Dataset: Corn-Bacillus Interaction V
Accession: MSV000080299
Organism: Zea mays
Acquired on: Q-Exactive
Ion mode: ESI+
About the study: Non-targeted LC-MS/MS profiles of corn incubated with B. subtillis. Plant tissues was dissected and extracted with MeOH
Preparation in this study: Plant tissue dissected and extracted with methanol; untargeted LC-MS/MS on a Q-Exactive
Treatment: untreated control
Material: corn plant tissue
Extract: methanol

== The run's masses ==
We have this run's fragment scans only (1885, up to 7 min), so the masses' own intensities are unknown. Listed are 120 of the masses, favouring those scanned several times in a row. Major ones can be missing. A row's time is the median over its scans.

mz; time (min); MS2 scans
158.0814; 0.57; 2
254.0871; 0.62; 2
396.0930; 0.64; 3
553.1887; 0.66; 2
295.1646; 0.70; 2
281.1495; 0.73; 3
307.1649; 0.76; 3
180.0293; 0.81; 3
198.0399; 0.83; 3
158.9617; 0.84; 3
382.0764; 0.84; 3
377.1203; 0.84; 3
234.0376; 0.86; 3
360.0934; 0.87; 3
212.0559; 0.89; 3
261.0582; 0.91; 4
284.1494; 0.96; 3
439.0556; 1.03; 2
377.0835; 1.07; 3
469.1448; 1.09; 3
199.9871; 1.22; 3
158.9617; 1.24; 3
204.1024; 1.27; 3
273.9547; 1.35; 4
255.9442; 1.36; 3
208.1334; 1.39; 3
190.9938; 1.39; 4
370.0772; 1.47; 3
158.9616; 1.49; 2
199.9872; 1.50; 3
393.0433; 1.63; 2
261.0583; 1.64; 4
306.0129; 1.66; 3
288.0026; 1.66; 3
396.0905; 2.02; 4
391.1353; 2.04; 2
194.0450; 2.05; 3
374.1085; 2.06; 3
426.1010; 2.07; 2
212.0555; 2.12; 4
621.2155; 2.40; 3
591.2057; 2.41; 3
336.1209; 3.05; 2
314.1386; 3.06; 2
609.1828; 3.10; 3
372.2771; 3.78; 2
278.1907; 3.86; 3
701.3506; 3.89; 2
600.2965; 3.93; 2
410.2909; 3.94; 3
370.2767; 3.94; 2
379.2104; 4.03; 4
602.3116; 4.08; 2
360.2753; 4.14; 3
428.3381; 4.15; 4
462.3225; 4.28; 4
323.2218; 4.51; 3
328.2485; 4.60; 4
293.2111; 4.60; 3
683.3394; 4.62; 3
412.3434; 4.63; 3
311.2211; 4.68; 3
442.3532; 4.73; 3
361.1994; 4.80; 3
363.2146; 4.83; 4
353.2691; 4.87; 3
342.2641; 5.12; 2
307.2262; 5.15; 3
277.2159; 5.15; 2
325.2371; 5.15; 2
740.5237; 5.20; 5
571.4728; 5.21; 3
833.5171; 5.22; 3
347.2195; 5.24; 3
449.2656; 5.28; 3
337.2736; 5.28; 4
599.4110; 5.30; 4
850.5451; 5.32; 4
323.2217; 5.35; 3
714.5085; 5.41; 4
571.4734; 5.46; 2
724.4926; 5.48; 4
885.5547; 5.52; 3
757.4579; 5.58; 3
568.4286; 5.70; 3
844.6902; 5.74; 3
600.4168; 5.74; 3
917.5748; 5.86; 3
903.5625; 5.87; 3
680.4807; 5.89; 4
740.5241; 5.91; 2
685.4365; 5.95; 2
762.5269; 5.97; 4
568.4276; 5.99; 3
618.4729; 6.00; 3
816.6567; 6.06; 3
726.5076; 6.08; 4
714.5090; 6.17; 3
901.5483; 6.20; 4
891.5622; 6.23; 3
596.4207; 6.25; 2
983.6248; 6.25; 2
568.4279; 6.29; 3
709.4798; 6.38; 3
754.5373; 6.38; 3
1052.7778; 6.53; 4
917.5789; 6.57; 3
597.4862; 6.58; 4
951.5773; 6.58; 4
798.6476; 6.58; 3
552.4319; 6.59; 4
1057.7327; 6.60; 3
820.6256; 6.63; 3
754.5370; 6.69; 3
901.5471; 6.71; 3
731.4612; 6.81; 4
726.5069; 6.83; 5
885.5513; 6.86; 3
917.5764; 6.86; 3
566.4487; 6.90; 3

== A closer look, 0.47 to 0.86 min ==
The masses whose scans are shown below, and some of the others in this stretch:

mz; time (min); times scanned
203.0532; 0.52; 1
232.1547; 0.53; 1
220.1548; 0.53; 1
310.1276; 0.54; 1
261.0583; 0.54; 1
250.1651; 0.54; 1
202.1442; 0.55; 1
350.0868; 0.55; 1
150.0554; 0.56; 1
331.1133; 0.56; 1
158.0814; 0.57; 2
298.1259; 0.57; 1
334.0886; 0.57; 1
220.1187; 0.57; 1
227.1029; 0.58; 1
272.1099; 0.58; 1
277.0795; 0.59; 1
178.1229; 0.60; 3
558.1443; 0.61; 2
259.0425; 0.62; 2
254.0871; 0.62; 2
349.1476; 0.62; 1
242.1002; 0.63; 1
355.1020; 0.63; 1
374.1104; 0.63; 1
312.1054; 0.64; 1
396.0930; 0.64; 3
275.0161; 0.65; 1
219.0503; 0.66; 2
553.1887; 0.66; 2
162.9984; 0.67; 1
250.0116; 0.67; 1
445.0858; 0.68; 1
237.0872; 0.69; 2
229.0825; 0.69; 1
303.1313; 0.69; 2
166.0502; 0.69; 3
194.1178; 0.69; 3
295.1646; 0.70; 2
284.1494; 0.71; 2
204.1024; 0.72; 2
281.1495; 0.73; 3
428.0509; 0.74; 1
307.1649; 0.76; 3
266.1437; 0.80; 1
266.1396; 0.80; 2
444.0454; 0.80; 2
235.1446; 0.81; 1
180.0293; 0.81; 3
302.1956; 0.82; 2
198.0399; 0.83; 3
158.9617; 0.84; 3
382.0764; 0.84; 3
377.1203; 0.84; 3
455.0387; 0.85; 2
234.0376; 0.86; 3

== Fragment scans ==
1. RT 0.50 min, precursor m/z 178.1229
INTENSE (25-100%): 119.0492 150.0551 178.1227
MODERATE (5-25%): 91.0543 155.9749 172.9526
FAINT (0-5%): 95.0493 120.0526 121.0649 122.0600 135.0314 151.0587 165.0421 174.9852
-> The ion is C11H16NO+.
Annotated peaks: 91.0543: C7H7+ | 95.0493: C6H7O+ | 119.0492: C8H7O+ | 121.0649: C8H9O+ | 122.0600: C7H8NO+ | 178.1227: C11H16NO+ precursor
Ranked candidates for C11H16NO [M]+: [(E)-2-(4-hydroxyphenyl)ethenyl]-trimethylazanium, C[N+](C)(C)C=Cc1ccc(O)cc1: 0.10 | trimethyl(phenacyl)azanium, C[N+](C)(C)CC(=O)c1ccccc1: 0.04 | other: 0.86

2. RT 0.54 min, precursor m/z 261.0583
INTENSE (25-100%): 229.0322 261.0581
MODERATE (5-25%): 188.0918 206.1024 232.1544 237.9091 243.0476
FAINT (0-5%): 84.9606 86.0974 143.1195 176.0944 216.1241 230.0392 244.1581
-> Ion C8H14NaO8+, likely [M+Na]+ of C8H14O8; structure open.
Annotated peaks: 229.0322: C7H10NaO7+ | 243.0476: C8H12NaO7+ | 261.0581: C8H14NaO8+ precursor
Ranked candidates for C8H14O8 [M+Na]+: COC1(C(=O)O)OC(CO)C(O)C(O)C1O: 0.18 | other: 0.82

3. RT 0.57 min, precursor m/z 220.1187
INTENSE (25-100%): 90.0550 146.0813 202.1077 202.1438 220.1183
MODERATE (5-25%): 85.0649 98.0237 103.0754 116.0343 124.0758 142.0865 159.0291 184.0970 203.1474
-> [M+H]+ of C9H17NO5, probably pantothenic acid, CC(C)(CO)C(O)C(=O)NCCC(=O)O.
Annotated peaks: 85.0649: C5H9O+ | 90.0550: C3H8NO2+ | 98.0237: C4H4NO2+ | 103.0754: C5H11O2+ | 116.0343: C4H6NO3+ | 124.0758: C7H10NO+ | 142.0865: C7H12NO2+ | 146.0813: C6H12NO3+ | 184.0970: C9H14NO3+ | 202.1077: C9H16NO4+ | 220.1183: C9H18NO5+ precursor
Ranked candidates for C9H17NO5 [M+H]+: pantothenic acid, CC(C)(CO)C(O)C(=O)NCCC(=O)O: 0.84 | other: 0.16

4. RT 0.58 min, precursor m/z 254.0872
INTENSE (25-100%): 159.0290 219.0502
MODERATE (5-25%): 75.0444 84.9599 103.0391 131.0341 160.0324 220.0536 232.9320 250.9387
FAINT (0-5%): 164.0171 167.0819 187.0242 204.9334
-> Ion C8H16NO8+, likely [M+NH4]+ of C8H12O8; structure open.
Annotated peaks: 75.0444: C3H7O2+ | 103.0391: C4H7O3+ | 131.0341: C5H7O4+ | 159.0290: C6H7O5+ | 219.0502: C8H11O7+
Ranked candidates for C8H12O8 [M+NH4]+: COC(=O)C(O)C(O)(C(=O)OC)C(=O)OC (in silico): 0.13 | COC(=O)C(O)C(O)(CC(=O)O)C(=O)OC: 0.09 | other: 0.78

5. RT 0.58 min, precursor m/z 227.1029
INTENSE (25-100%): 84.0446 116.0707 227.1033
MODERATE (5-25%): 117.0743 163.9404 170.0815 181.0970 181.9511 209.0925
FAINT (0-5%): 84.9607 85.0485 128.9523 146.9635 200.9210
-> Tentatively PyroGlu-Pro, O=C1CCC(C(=O)N2CCCC2C(=O)O)N1 or a related isomer (C10H14N2O4, [M+H]+).
Annotated peaks: 84.0446: C4H6NO+ | 116.0707: C5H10NO2+ | 170.0815: C8H12NO3+ | 181.0970: C9H13N2O2+ | 209.0925: C10H13N2O3+ | 227.1033: C10H15N2O4+ precursor
Ranked candidates for C10H14N2O4 [M+H]+: PyroGlu-Pro, O=C1CCC(C(=O)N2CCCC2C(=O)O)N1: 0.20 | CC1=NC(C(=O)N2CCCC2C(=O)O)CO1: 0.05 | other: 0.75

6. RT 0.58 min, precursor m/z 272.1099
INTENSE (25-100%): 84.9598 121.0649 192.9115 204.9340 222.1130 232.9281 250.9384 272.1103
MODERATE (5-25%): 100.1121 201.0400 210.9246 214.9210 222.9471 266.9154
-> Small ions: 100.1121 C6H14N+. No formula scored well. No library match.

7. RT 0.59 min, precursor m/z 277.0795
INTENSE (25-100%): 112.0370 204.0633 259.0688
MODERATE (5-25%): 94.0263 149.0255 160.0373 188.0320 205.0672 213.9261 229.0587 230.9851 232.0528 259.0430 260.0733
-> Neutral losses: H2O to 259.0688. Candidate ion formulas, none certain: C11H14N2NaO5+, score 0.41; C11H12F3N2O3+, score 0.08. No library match.

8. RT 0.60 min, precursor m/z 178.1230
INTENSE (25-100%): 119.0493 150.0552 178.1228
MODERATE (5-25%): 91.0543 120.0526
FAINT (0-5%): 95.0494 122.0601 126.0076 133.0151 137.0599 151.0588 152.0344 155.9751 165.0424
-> The ion is C11H16NO+.
Annotated peaks: 91.0543: C7H7+ | 95.0494: C6H7O+ | 119.0493: C8H7O+ | 122.0601: C7H8NO+ | 178.1228: C11H16NO+ precursor

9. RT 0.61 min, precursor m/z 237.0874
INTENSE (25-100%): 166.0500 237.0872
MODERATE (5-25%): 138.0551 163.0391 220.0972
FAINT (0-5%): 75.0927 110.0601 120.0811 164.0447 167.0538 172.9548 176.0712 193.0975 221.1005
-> Ion C11H13N2O4+, likely [M+H]+ of C11H12N2O4; structure open. A better scan would help confirm this.
Annotated peaks: 110.0601: C6H8NO+ | 120.0811: C8H10N+ | 138.0551: C7H8NO2+ | 163.0391: C9H7O3+ | 166.0500: C8H8NO3+ | 176.0712: C10H10NO2+ | 193.0975: C10H13N2O2+ | 237.0872: C11H13N2O4+ precursor

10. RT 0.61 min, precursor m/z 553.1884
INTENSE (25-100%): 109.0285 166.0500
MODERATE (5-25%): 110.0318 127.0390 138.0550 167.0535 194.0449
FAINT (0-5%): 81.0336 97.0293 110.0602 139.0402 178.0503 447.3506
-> Best ion formula, uncertain: C21H33N2O15+.
Annotated peaks: 81.0336: C5H5O+ | 109.0285: C6H5O2+ | 110.0602: C6H8NO+ | 127.0390: C6H7O3+ | 138.0550: C7H8NO2+ | 166.0500: C8H8NO3+ | 178.0503: C9H8NO3+ | 194.0449: C9H8NO4+

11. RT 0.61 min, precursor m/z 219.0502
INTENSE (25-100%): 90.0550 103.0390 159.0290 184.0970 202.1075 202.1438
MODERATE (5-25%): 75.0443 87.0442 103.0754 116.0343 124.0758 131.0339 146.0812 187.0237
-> Appears at about the same time as scan 4, and the two masses fit one molecule, C8H12O8, as [M+NH4]+ there and [M+H-H2O]+ here. So this ion is probably C8H11O7+.

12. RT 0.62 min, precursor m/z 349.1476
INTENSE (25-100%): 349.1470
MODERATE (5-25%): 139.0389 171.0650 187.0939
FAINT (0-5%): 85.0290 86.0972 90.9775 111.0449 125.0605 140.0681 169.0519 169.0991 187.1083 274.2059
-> Ion C13H26NaO9+, likely [M+Na]+ of C13H26O9; structure open.
Annotated peaks: 85.0290: C4H5O2+ | 111.0449: C6H7O2+ | 125.0605: C7H9O2+ | 139.0389: C7H7O3+ | 171.0650: C8H11O4+ | 187.0939: C7H16NaO4+ | 349.1470: C13H26NaO9+ precursor

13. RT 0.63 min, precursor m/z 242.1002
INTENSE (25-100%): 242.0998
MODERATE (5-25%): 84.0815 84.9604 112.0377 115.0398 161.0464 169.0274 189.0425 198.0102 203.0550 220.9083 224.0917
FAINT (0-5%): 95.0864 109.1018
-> Elutes with scan 3, and together they fit one molecule, C9H17NO5, as [M+H]+ there and [M+Na]+ here. So this ion is probably C9H17NNaO5+.

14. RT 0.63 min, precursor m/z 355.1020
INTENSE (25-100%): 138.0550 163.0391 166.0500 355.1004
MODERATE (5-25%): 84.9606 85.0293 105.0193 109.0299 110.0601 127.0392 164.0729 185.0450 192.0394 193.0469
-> Ion C14H20NaO9+, likely [M+Na]+ of C14H20O9; structure open.

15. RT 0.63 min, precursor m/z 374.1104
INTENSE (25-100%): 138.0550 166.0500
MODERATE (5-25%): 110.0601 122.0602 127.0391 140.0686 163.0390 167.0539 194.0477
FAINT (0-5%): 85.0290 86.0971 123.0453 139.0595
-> [M+H]+ of C15H19NO10; probably DIMBOA + O-Hex, COc1ccc2c(c1)OC(OC1OC(CO)C(O)C(O)C1O)C(=O)N2O or a near isomer.
Annotated peaks: 110.0601: C6H8NO+ | 122.0602: C7H8NO+ | 127.0391: C6H7O3+ | 138.0550: C7H8NO2+ | 163.0390: C9H7O3+ | 166.0500: C8H8NO3+

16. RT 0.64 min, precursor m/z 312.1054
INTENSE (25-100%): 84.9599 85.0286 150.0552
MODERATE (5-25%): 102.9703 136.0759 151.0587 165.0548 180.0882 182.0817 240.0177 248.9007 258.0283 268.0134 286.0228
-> Best ion formula, uncertain: C14H18NO7+.
Annotated peaks: 85.0286: C4H5O2+ | 136.0759: C8H10NO+ | 150.0552: C8H8NO2+ | 165.0548: C9H9O3+ | 182.0817: C9H12NO3+

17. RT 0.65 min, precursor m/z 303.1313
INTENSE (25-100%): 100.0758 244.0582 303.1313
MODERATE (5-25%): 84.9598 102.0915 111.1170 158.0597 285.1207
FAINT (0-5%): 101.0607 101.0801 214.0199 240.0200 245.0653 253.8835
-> Best ion formula, uncertain: C14H20N2NaO4+. Class: Carboxylic acids and derivatives. This ion alone may not settle the call.
Annotated peaks: 100.0758: C5H10NO+ | 101.0607: C5H9O2+ | 102.0915: C5H12NO+ | 111.1170: C8H15+ | 158.0597: C10H8NO+ | 244.0582: C11H11NNaO4+ | 285.1207: C14H18N2NaO3+ | 303.1313: C14H20N2NaO4+ precursor

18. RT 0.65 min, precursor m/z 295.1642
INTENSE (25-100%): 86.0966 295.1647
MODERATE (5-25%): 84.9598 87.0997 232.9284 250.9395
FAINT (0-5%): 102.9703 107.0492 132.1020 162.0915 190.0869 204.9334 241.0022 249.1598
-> Best ion formula, uncertain: C15H23N2O4+. A better scan would help confirm this.
Annotated peaks: 86.0966: C5H12N+ | 295.1647: C15H23N2O4+ precursor

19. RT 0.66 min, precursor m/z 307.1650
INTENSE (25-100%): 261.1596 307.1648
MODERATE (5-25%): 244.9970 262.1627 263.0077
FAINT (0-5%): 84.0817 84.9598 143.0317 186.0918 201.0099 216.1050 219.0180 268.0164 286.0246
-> Best ion formula, uncertain: C16H23N2O4+. A better scan would help confirm this.

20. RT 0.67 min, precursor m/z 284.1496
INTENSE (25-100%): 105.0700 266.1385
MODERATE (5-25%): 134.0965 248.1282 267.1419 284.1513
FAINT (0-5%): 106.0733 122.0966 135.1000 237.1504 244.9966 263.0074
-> Ion C14H22NO5+, likely [M+H]+ of C14H21NO5; structure open.
Annotated peaks: 105.0700: C8H9+ | 134.0965: C9H12N+ | 248.1282: C14H18NO3+ | 266.1385: C14H20NO4+ | 284.1513: C14H22NO5+ precursor
Ranked candidates for C14H21NO5 [M+H]+: 3,4,5,6-tetrahydroxy-2-(2-phenylethylamino)hexanal, O=CC(NCCc1ccccc1)C(O)C(O)C(O)CO: 0.14 | OCC1OC(O)(CNCCc2ccccc2)C(O)C1O (in silico): 0.05 | OC1COC(O)(CNCCc2ccccc2)C(O)C1O (in silico): 0.05 | OCC1(O)OC(CNCCc2ccccc2)C(O)C1O: 0.03 | other: 0.73

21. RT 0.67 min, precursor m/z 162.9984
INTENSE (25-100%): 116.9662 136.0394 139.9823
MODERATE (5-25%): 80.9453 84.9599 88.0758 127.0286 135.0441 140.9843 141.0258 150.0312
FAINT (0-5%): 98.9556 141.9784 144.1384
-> Likely inorganic or metal-containing ion.

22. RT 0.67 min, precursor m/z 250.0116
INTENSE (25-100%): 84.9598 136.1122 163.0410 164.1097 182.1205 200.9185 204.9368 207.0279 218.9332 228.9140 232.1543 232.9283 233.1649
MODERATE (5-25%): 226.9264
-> Best ion formula, uncertain: C9H9KNO5+. This ion alone may not settle the call. Much of the strong signal is not assigned to this ion.

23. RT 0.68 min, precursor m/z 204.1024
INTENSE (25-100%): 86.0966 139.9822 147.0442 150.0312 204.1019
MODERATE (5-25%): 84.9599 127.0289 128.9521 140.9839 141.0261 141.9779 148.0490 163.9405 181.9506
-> Best ion formula, uncertain: C12H14NO2+.

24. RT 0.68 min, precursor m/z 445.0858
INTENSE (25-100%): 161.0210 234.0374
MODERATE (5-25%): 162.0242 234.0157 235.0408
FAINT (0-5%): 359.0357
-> Best ion formula, uncertain: C18H18N2NaO10+.
Annotated peaks: 161.0210: C7H6NaO3+ | 234.0374: C9H9NNaO5+

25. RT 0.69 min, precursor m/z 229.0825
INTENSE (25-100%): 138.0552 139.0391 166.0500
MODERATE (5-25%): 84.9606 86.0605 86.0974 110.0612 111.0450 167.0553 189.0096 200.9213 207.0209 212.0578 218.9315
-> Ion C9H13N2O5+, likely [M+NH4]+ of C9H9NO5; structure open.
Annotated peaks: 86.0605: C4H8NO+ | 111.0450: C6H7O2+ | 138.0552: C7H8NO2+ | 139.0391: C7H7O3+ | 166.0500: C8H8NO3+

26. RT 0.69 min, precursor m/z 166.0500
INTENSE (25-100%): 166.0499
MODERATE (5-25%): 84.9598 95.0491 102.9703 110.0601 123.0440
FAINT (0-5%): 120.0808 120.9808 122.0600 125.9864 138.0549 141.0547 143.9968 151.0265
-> Best ion formula, uncertain: C8H8NO3+. May be an in-source fragment.

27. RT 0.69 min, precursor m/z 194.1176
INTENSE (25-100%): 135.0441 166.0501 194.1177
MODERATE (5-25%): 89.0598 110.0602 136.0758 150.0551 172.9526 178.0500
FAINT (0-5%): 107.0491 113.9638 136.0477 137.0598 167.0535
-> Ion C11H16NO2+, likely [M+H]+ of C11H15NO2; structure open.
Annotated peaks: 107.0491: C7H7O+ | 110.0602: C6H8NO+ | 135.0441: C8H7O2+ | 136.0758: C8H10NO+ | 137.0598: C8H9O2+ | 150.0551: C8H8NO2+ | 194.1177: C11H16NO2+ precursor

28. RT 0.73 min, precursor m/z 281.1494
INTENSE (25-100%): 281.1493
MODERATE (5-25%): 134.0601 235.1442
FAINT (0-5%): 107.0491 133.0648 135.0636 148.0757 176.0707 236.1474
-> Best ion formula, uncertain: C14H21N2O4+. Class: Carboxylic acids and derivatives.
Annotated peaks: 107.0491: C7H7O+ | 133.0648: C9H9O+ | 134.0601: C8H8NO+ | 148.0757: C9H10NO+ | 176.0707: C10H10NO2+ | 235.1442: C13H19N2O2+ | 281.1493: C14H21N2O4+ precursor
Ranked candidates for C14H20N2O4 [M+H]+: CCC(C)C(N=Cc1c(CO)cnc(C)c1O)C(=O)O: 0.17 | Val-Tyr, CC(C)C(N)C(=O)NC(Cc1ccc(O)cc1)C(=O)O: 0.03 | other: 0.80

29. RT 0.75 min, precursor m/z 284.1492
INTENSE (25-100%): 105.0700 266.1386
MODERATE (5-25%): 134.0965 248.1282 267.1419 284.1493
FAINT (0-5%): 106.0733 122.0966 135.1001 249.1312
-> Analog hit: a known compound | OCC(O)C(O)C(O)C(CO)NCCc1ccccc1 | [M+H]+ | delta -2.0157 | -H2. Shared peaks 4, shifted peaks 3. Ion C14H22NO5+, neutral C14H21NO5. Reads as two fewer hydrogens (one more ring or double bond). Treat the relationship as a lead only.
Annotated peaks: 105.0700: C8H9+ | 122.0966: C8H12N+ | 134.0965: C9H12N+ | 248.1282: C14H18NO3+ | 266.1386: C14H20NO4+ | 284.1493: C14H22NO5+ precursor

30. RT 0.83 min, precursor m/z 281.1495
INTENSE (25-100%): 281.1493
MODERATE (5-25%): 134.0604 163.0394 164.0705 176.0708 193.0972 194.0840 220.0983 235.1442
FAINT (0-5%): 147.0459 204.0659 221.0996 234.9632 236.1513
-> Best ion formula, uncertain: C14H21N2O4+.
Annotated peaks: 134.0604: C8H8NO+ | 163.0394: C9H7O3+ | 164.0705: C9H10NO2+ | 176.0708: C10H10NO2+ | 193.0972: C10H13N2O2+ | 194.0840: C13H10N2+• | 204.0659: C11H10NO3+ | 220.0983: C12H14NO3+ | 235.1442: C13H19N2O2+ | 236.1513: C13H20N2O2+• | 281.1493: C14H21N2O4+ precursor
Ranked candidates for C14H20N2O4 [M+H]+: CC(C)NCC(=O)NC(Cc1ccc(O)cc1)C(=O)O: 0.18 | other: 0.82

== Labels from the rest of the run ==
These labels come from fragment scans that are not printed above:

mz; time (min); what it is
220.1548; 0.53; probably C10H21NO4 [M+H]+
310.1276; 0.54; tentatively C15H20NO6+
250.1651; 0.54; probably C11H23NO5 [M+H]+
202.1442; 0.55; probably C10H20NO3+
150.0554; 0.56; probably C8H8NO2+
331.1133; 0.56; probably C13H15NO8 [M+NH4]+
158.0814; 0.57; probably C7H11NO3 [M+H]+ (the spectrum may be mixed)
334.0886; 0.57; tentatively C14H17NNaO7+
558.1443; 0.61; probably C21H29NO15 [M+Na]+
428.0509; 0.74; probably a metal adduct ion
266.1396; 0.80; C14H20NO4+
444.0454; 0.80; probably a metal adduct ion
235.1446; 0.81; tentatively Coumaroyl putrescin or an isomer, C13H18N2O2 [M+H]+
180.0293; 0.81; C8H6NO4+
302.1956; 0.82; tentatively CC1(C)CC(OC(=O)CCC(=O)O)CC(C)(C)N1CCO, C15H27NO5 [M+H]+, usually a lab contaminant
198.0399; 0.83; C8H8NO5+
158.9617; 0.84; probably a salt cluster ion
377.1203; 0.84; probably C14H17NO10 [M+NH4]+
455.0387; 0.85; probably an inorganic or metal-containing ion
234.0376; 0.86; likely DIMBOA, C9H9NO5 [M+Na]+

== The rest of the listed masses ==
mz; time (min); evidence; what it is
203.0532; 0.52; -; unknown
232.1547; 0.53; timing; probably [M+H-H2O]+ of the molecule that gives 250.1651 (C11H23NO5)
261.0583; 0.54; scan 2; probably C8H14O8 [M+Na]+
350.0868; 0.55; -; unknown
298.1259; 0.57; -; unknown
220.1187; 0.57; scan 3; likely pantothenic acid, C9H17NO5 [M+H]+
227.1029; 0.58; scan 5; tentatively PyroGlu-Pro or an isomer, C10H14N2O4 [M+H]+
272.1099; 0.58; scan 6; unknown
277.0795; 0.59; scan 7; unknown
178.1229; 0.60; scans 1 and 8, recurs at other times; C11H16NO+ (perhaps background, or a peak's tail)
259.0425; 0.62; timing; probably [M+Na]+ of the molecule that gives 254.0871 (C8H12O8)
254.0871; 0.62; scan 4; probably C8H12O8 [M+NH4]+
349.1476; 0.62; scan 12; probably C13H26O9 [M+Na]+
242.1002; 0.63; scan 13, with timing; probably [M+Na]+ of the molecule that gives 220.1187 (likely pantothenic acid)
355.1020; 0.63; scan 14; probably C14H20O9 [M+Na]+
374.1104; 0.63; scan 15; likely DIMBOA + O-Hex or an isomer, C15H19NO10 [M+H]+
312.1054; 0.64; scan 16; tentatively C14H18NO7+
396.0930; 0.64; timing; probably [M+Na]+ of the molecule that gives 374.1104 (likely DIMBOA + O-Hex or an isomer)
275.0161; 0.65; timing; probably [M+K]+ of the molecule that gives 254.0871 (C8H12O8)
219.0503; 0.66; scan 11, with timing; probably [M+H-H2O]+ of the molecule that gives 254.0871 (C8H12O8)
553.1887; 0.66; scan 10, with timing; probably [M+NH4]+ of the molecule that gives 558.1443 (C21H29NO15)
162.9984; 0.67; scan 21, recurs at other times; probably an inorganic or metal-containing ion (perhaps background, or a peak's tail)
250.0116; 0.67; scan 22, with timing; probably [M+K]+ of the molecule that gives 229.0825 (C9H9NO5)
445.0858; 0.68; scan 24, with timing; probably [2M+Na]+ of the molecule that gives 229.0825 (C9H9NO5)
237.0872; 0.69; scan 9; probably C11H12N2O4 [M+H]+
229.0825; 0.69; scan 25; probably C9H9NO5 [M+NH4]+
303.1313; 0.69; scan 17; tentatively C14H20N2NaO4+
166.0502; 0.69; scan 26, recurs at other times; tentatively C8H8NO3+ (perhaps background, or a peak's tail)
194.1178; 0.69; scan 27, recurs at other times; probably C11H15NO2 [M+H]+ (perhaps background, or a peak's tail)
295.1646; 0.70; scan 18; tentatively C15H23N2O4+
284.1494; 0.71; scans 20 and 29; probably C14H21NO5 [M+H]+
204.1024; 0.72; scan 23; tentatively C12H14NO2+
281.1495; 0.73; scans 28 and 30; tentatively C14H21N2O4+
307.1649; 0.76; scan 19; tentatively C16H23N2O4+
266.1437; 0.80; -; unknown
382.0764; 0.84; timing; probably [M+Na]+ of the molecule that gives 377.1203 (C14H17NO10)

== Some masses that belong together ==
- At 0.54 min, 2 masses probably come from one molecule, C11H23NO5: 250.1651 [M+H]+ and 232.1547 [M+H-H2O]+.
- At 0.57 min, 2 masses probably come from one molecule, likely pantothenic acid (C9H17NO5): 220.1187 [M+H]+ and 242.1002 [M+Na]+.
- At 0.61 min, 2 masses probably come from one molecule, C21H29NO15: 558.1443 [M+Na]+ and 553.1887 [M+NH4]+.
- At 0.62 min, 4 masses probably come from one molecule, C8H12O8: 254.0871 [M+NH4]+, 259.0425 [M+Na]+, 275.0161 [M+K]+ and 219.0503 [M+H-H2O]+.
- At 0.63 min, 2 masses probably come from one molecule, likely DIMBOA + O-Hex or an isomer (C15H19NO10): 374.1104 [M+H]+ and 396.0930 [M+Na]+.
- At 0.69 min, 3 masses probably come from one molecule, C9H9NO5: 229.0825 [M+NH4]+, 250.0116 [M+K]+ and 445.0858 [2M+Na]+.
- At 0.84 min, 2 masses probably come from one molecule, C14H17NO10: 377.1203 [M+NH4]+ and 382.0764 [M+Na]+.